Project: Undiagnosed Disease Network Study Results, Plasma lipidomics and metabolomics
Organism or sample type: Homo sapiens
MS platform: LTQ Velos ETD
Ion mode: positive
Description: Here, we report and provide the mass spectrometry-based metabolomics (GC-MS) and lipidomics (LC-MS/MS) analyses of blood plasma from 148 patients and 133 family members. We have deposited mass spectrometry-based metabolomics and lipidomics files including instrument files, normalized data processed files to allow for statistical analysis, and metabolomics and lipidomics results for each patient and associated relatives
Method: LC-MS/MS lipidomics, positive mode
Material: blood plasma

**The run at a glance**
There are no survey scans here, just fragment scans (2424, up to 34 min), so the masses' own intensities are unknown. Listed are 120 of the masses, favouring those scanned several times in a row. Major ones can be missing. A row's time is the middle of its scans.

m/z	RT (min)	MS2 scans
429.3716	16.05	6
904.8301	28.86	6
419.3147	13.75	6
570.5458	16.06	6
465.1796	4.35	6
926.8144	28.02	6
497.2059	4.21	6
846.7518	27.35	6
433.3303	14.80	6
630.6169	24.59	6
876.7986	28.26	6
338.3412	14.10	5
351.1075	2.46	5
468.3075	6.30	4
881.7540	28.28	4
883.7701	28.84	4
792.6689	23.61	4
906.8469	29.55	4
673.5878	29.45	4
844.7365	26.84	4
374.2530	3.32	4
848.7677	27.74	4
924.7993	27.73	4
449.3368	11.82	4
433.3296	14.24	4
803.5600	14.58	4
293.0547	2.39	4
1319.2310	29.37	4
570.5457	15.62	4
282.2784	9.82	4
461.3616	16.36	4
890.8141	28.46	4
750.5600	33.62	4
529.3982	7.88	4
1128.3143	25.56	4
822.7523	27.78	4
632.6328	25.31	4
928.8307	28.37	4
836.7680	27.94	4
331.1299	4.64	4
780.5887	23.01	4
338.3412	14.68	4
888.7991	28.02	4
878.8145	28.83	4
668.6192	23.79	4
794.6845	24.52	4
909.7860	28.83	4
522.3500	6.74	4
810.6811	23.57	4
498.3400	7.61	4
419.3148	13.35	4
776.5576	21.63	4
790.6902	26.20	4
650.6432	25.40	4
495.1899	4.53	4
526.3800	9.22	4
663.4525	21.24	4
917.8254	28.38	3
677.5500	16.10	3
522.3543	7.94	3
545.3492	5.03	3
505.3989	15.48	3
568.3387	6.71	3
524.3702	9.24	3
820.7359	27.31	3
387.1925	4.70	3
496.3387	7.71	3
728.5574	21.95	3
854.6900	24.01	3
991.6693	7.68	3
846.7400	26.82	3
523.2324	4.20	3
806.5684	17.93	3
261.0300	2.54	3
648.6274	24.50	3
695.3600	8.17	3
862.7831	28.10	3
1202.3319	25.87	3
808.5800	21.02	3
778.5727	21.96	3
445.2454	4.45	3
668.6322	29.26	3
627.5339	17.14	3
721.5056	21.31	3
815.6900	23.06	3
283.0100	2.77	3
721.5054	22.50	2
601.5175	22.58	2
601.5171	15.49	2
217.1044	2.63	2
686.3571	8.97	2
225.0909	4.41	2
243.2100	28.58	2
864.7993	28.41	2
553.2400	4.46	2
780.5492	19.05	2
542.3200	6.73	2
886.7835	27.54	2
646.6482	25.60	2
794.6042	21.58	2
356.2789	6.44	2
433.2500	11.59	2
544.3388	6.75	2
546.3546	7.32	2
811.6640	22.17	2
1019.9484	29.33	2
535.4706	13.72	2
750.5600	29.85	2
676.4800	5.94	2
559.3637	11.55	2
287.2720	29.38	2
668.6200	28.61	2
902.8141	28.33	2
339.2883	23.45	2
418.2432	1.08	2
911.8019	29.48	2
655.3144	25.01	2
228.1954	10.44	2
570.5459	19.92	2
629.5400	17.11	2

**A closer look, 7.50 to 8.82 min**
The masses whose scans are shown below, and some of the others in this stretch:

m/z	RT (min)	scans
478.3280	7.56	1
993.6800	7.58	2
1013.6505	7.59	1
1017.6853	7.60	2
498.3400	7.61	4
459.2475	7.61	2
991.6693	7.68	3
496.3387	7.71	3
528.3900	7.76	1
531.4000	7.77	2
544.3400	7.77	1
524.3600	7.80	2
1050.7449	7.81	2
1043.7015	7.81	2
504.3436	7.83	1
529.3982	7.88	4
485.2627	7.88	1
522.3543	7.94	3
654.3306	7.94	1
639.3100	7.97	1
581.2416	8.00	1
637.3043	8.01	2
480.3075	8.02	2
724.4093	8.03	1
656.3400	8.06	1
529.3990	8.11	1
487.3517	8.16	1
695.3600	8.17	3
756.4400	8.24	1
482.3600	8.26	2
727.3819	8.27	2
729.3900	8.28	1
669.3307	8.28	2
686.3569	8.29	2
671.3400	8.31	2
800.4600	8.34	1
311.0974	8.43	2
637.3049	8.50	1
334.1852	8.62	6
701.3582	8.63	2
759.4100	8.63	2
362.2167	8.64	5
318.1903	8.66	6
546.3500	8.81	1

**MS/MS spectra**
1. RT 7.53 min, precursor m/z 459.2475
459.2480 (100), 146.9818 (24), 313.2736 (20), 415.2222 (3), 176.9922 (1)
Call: Tentatively C=COP(=O)(O)OCC(O)COC(=O)CCCCCCCCCCCCCCC or a related isomer (C21H41O7P, [M+Na]+). (p = 0.51). Class: Glycerophospholipids.
Possible structures for C21H41O7P [M+Na]+ (probability):
C=COP(=O)(O)OCC(O)COC(=O)CCCCCCCCCCCCCCC, p=0.25
CCCCCCCCCCCCCCCC(=O)OCC(O)COP1(=O)OCCO1 (in silico), p=0.10
something else, p=0.65
Fragment ions:
146.9818 C2H5NaO4P+
313.2736 C19H37O3+
459.2480 precursor

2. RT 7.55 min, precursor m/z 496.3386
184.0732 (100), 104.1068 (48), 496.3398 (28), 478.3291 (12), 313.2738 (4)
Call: LPC 16:0, C24H50NO7P, [M+H]+; lysophosphatidylcholine by its class-specific fragments.
Fragment ions:
104.1068 C5H14NO+
184.0732 C5H15NO4P+
478.3291 C24H49NO6P+ (loss of H2O)
496.3398 precursor

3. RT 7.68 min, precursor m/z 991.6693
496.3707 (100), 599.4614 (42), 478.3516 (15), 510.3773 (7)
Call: Comes out with scan 2, and together they fit one molecule, C24H50NO7P, as [M+H]+ there and [2M+H]+ here. The ion is then C48H101N2O14P2+.
Fragment ions:
478.3516 C28H48NO5+
510.3773 C29H52NO6+

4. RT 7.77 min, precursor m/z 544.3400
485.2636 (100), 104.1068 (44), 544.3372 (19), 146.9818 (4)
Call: Probably LPC 20:4, C28H50NO7P, as [M+H]+. (p = 0.87).
Fragment ions:
104.1068 C5H14NO+
485.2636 C25H42O7P+ (loss of C3H9N)
544.3372 precursor

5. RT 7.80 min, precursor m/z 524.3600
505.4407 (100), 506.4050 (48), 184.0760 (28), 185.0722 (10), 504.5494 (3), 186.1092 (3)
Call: Ion formula probably C26H53NO7P+. What was isolated is the M+2 isotope of that ion.

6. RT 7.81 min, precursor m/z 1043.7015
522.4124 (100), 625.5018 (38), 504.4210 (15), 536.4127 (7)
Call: Ion formula C52H105N2O14P2+; adduct and structure open. A better scan would help confirm this. Some main peaks are unassigned, so the spectrum may be mixed.

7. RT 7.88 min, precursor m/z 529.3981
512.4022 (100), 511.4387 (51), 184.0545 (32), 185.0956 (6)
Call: Ion formula probably C32H53N2O4+. A better scan would help confirm this.

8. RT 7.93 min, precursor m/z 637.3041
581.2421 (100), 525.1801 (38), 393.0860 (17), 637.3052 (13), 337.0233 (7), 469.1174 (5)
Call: Ion formula probably C33H51O8P2+. Another ion of the same compound would help confirm this. (p = 0.69).
Fragment ions:
337.0233 C11H15O8P2+
393.0860 C15H23O8P2+
469.1174 C21H27O8P2+
525.1801 C25H35O8P2+
581.2421 C29H43O8P2+ (loss of C4H8)
637.3052 precursor

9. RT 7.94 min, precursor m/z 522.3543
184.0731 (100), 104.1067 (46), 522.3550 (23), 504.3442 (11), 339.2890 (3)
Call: lysophosphatidylcholine; LPC 18:1; C26H52NO7P; [M+H]+.
Fragment ions:
104.1067 C5H14NO+
184.0731 C5H15NO4P+
504.3442 C26H51NO6P+ (loss of H2O)
522.3550 precursor

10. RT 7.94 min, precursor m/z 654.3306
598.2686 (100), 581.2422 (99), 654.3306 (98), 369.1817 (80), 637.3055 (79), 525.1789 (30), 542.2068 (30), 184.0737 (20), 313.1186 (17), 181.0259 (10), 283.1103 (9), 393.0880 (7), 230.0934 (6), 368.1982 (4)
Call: Ion formula probably C33H54NO8P2+. A better scan would help confirm this. (p = 0.78).
Fragment ions:
181.0259 C5H10O5P+
184.0737 C5H15NO4P+
230.0934 C10H17NO3P+
313.1186 C15H22O5P+
369.1817 C19H30O5P+
525.1789 C25H35O8P2+
542.2068 C25H38NO8P2+
581.2422 C29H43O8P2+ (loss of C4H11N)
598.2686 C29H46NO8P2+ (loss of C4H8)
637.3055 C33H51O8P2+ (loss of NH3)
654.3306 precursor

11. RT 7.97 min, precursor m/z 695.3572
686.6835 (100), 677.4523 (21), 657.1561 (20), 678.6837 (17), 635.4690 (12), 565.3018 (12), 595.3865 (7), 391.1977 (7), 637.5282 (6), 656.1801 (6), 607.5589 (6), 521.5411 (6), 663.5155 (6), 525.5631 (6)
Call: Ion formula probably C35H57N2O8P2+. Another ion of the same compound would help confirm this. Some main peaks are unassigned, so the spectrum may be mixed.

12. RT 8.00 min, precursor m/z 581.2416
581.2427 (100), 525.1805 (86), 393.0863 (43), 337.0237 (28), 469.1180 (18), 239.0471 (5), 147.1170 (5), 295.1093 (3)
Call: Precursor loses C4H8 to 525.1805. Fragments with one fitting formula: 147.1170 C11H15+. Candidate ion formulas, none certain: C29H43O8P2+ 0.15. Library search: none.

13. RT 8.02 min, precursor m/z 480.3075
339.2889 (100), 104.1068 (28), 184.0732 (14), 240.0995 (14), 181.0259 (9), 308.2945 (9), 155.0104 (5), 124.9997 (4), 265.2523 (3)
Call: Ion formula C23H47NO7P+; adduct and structure open. (p = 1.00). Class: Glycerophospholipids.
Fragment ions:
104.1068 C5H14NO+
124.9997 C2H6O4P+
155.0104 C3H8O5P+
181.0259 C5H10O5P+
184.0732 C5H15NO4P+
240.0995 C8H19NO5P+
308.2945 C20H38NO+
339.2889 C21H39O3+

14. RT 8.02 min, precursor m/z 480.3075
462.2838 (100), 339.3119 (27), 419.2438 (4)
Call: Ion formula C23H47NO7P+; adduct and structure open. A better scan would help confirm this. Some main peaks are unassigned, so the spectrum may be mixed.

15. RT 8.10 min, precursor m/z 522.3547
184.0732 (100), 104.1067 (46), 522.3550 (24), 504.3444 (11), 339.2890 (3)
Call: [M+H]+ of LPC 18:1, C26H52NO7P (rule-based lipid annotation).
Fragment ions:
104.1067 C5H14NO+
184.0732 C5H15NO4P+
504.3444 C26H51NO6P+ (loss of H2O)
522.3550 precursor

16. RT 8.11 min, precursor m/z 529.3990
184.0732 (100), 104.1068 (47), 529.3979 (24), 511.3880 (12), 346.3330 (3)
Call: Level 4: C32H53N2O4+.
Fragment ions:
104.1068 C5H14NO+
511.3880 C32H51N2O3+ (loss of H2O)
529.3979 precursor

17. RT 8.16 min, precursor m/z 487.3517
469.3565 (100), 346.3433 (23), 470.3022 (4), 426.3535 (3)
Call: Ion formula probably C29H47N2O4+. A better scan would help confirm this. Some main peaks are unassigned, so the spectrum may be mixed.

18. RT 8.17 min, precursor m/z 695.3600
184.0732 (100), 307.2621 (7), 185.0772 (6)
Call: Best formula C39H44F2N8O2 as [M+H]+; not identified further.

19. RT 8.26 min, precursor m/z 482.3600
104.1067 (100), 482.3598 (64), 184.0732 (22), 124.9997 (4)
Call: Probably LPC O-16:0, C24H52NO6P, as [M+H]+. (p = 0.84).
Fragment ions:
104.1067 C5H14NO+
124.9997 C2H6O4P+
184.0732 C5H15NO4P+
482.3598 precursor

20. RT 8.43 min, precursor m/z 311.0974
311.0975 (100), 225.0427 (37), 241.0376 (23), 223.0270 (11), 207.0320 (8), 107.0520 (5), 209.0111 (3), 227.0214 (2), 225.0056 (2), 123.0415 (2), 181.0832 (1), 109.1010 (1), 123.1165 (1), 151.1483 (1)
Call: Likely siloxane background ion. (p = 0.95)

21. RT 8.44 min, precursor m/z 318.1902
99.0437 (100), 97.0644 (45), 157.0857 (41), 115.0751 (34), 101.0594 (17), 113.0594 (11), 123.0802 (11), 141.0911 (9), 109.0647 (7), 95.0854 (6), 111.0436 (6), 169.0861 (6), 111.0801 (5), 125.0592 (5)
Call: C15H28NO6+; most likely C15H24O6 as [M+NH4]+. No structure assigned. (p = 0.87).
Possible structures for C15H24O6 [M+NH4]+ (probability):
CC=COC1C(C2COC(C)(C)O2)OC2OC(C)(C)OC21, p=0.11
something else, p=0.89
Fragment ions:
95.0854 C7H11+
97.0644 C6H9O+
99.0437 C5H7O2+
101.0594 C5H9O2+
109.0647 C7H9O+
111.0436 C6H7O2+
111.0801 C7H11O+
113.0594 C6H9O2+
115.0751 C6H11O2+
123.0802 C8H11O+
125.0592 C7H9O2+
141.0911 C8H13O2+
157.0857 C8H13O3+
169.0861 C9H13O3+

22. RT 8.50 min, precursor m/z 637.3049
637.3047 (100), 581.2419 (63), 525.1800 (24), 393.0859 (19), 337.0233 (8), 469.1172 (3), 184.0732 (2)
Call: Tentatively CC(C)(C)c1ccc(OP2(=O)OCC3(CO2)COP(=O)(Oc2ccc(C(C)(C)C)cc2C(C)(C)C)OC3)c(C(C)(C)C)c1 (C33H50O8P2, [M+H]+). A better scan would help confirm this. (p = 0.59).
Possible structures for C33H50O8P2 [M+H]+ (probability):
CC(C)(C)c1ccc(OP2(=O)OCC3(CO2)COP(=O)(Oc2ccc(C(C)(C)C)cc2C(C)(C)C)OC3)c(C(C)(C)C)c1, p=0.59
something else, p=0.41
Fragment ions:
337.0233 C11H15O8P2+
393.0859 C15H23O8P2+
469.1172 C21H27O8P2+
525.1800 C25H35O8P2+
581.2419 C29H43O8P2+ (loss of C4H8)
637.3047 precursor

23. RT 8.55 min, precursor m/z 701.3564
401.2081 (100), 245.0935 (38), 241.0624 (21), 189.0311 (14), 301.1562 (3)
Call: Ion formula probably C35H59O10P2+. (p = 0.75).
Fragment ions:
189.0311 C7H10O4P+
241.0624 C11H14O4P+
245.0935 C11H18O4P+
401.2081 C20H34O6P+

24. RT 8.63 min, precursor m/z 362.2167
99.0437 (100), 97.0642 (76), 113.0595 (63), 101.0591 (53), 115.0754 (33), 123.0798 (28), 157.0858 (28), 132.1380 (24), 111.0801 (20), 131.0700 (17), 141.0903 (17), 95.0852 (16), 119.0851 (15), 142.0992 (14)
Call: Ion formula C17H32NO7+; adduct and structure open. (p = 0.97).
Fragment ions:
95.0852 C7H11+
97.0642 C6H9O+
99.0437 C5H7O2+
101.0591 C5H9O2+
111.0801 C7H11O+
113.0595 C6H9O2+
115.0754 C6H11O2+
119.0851 C9H11+
123.0798 C8H11O+
131.0700 C6H11O3+
141.0903 C8H13O2+
157.0858 C8H13O3+

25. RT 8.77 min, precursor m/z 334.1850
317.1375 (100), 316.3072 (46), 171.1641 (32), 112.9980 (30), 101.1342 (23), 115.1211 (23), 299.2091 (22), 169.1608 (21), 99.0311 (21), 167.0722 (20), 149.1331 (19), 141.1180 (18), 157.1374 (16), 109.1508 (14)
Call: Ion formula C15H28NO7+; adduct and structure open. A better scan would help confirm this. Some main peaks are unassigned, so the spectrum may be mixed.

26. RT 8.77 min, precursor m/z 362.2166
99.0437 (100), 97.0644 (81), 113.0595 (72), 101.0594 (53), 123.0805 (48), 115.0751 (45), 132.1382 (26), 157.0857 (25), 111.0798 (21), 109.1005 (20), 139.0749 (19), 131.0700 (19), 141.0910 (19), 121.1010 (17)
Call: Ion formula C17H32NO7+; adduct and structure open. (p = 0.97).
Fragment ions:
97.0644 C6H9O+
99.0437 C5H7O2+
101.0594 C5H9O2+
109.1005 C8H13+
111.0798 C7H11O+
113.0595 C6H9O2+
115.0751 C6H11O2+
121.1010 C9H13+
123.0805 C8H11O+
131.0700 C6H11O3+
139.0749 C8H11O2+
141.0910 C8H13O2+
157.0857 C8H13O3+

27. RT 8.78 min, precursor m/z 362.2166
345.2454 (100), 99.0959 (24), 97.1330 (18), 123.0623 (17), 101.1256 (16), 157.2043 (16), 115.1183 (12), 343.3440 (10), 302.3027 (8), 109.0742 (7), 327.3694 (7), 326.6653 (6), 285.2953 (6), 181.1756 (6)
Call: Ion formula C17H32NO7+; adduct and structure open. A better scan would help confirm this.

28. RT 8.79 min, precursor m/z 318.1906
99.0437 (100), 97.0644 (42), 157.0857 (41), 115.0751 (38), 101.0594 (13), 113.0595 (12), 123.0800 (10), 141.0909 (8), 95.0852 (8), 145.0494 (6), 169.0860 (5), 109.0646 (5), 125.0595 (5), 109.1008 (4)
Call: C15H28NO6+; most likely C15H24O6 as [M+NH4]+. No structure assigned. (p = 0.93).
Fragment ions:
95.0852 C7H11+
97.0644 C6H9O+
99.0437 C5H7O2+
101.0594 C5H9O2+
109.0646 C7H9O+
109.1008 C8H13+
113.0595 C6H9O2+
115.0751 C6H11O2+
123.0800 C8H11O+
125.0595 C7H9O2+
141.0909 C8H13O2+
145.0494 C6H9O4+
157.0857 C8H13O3+
169.0860 C9H13O3+

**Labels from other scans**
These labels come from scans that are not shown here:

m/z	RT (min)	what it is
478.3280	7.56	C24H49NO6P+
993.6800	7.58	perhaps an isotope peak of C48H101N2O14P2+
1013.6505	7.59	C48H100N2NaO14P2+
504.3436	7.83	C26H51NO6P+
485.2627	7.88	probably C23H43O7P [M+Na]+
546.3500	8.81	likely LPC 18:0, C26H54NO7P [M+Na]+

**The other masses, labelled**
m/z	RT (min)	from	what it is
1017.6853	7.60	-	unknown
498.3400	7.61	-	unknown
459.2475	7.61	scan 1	tentatively C=COP(=O)(O)OCC(O)COC(=O)CCCCCCCCCCCCCCC or an isomer, C21H41O7P [M+Na]+
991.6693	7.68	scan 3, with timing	probably [2M+H]+ of the molecule that gives 496.3387 (LPC 16:0)
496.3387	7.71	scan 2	LPC 16:0, C24H50NO7P [M+H]+
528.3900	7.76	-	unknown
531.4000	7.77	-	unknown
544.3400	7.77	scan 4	likely LPC 20:4, C28H50NO7P [M+H]+
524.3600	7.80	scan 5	perhaps an isotope peak of C26H53NO7P+
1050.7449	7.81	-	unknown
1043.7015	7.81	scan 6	probably C52H105N2O14P2+ (the spectrum may be mixed)
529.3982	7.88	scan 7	tentatively C32H53N2O4+
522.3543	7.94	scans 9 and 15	LPC 18:1, C26H52NO7P [M+H]+
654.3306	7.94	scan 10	tentatively C33H54NO8P2+
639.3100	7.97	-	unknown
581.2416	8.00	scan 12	unknown
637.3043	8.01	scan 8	tentatively C33H51O8P2+
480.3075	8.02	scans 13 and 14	C23H47NO7P+
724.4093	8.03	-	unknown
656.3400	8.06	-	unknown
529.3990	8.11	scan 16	C32H53N2O4+
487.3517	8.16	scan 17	tentatively C29H47N2O4+ (the spectrum may be mixed)
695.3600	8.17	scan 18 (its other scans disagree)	probably C39H44F2N8O2 [M+H]+
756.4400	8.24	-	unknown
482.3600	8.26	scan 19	likely LPC O-16:0, C24H52NO6P [M+H]+
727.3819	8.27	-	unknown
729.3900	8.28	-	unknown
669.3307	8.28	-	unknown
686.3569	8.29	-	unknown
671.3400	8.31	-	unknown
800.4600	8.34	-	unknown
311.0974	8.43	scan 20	probably a siloxane background ion
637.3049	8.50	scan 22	tentatively CC(C)(C)c1ccc(OP2(=O)OCC3(CO2)COP(=O)(Oc2ccc(C(C)(C)C)cc2C(C)(C)C)OC3)c(C(C)(C)C)c1, C33H50O8P2 [M+H]+, usually a lab contaminant
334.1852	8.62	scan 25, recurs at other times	probably C15H28NO7+ (the spectrum may be mixed) (perhaps background, or a peak's tail)
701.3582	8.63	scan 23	tentatively C35H59O10P2+
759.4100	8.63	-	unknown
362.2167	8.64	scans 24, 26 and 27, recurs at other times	C17H32NO7+ (perhaps background, or a peak's tail)
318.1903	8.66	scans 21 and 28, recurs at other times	probably C15H24O6 [M+NH4]+ (perhaps background, or a peak's tail)

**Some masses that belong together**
- At 7.71 min, 2 masses probably come from one molecule, LPC 16:0 (C24H50NO7P): 496.3387 [M+H]+ and 991.6693 [2M+H]+.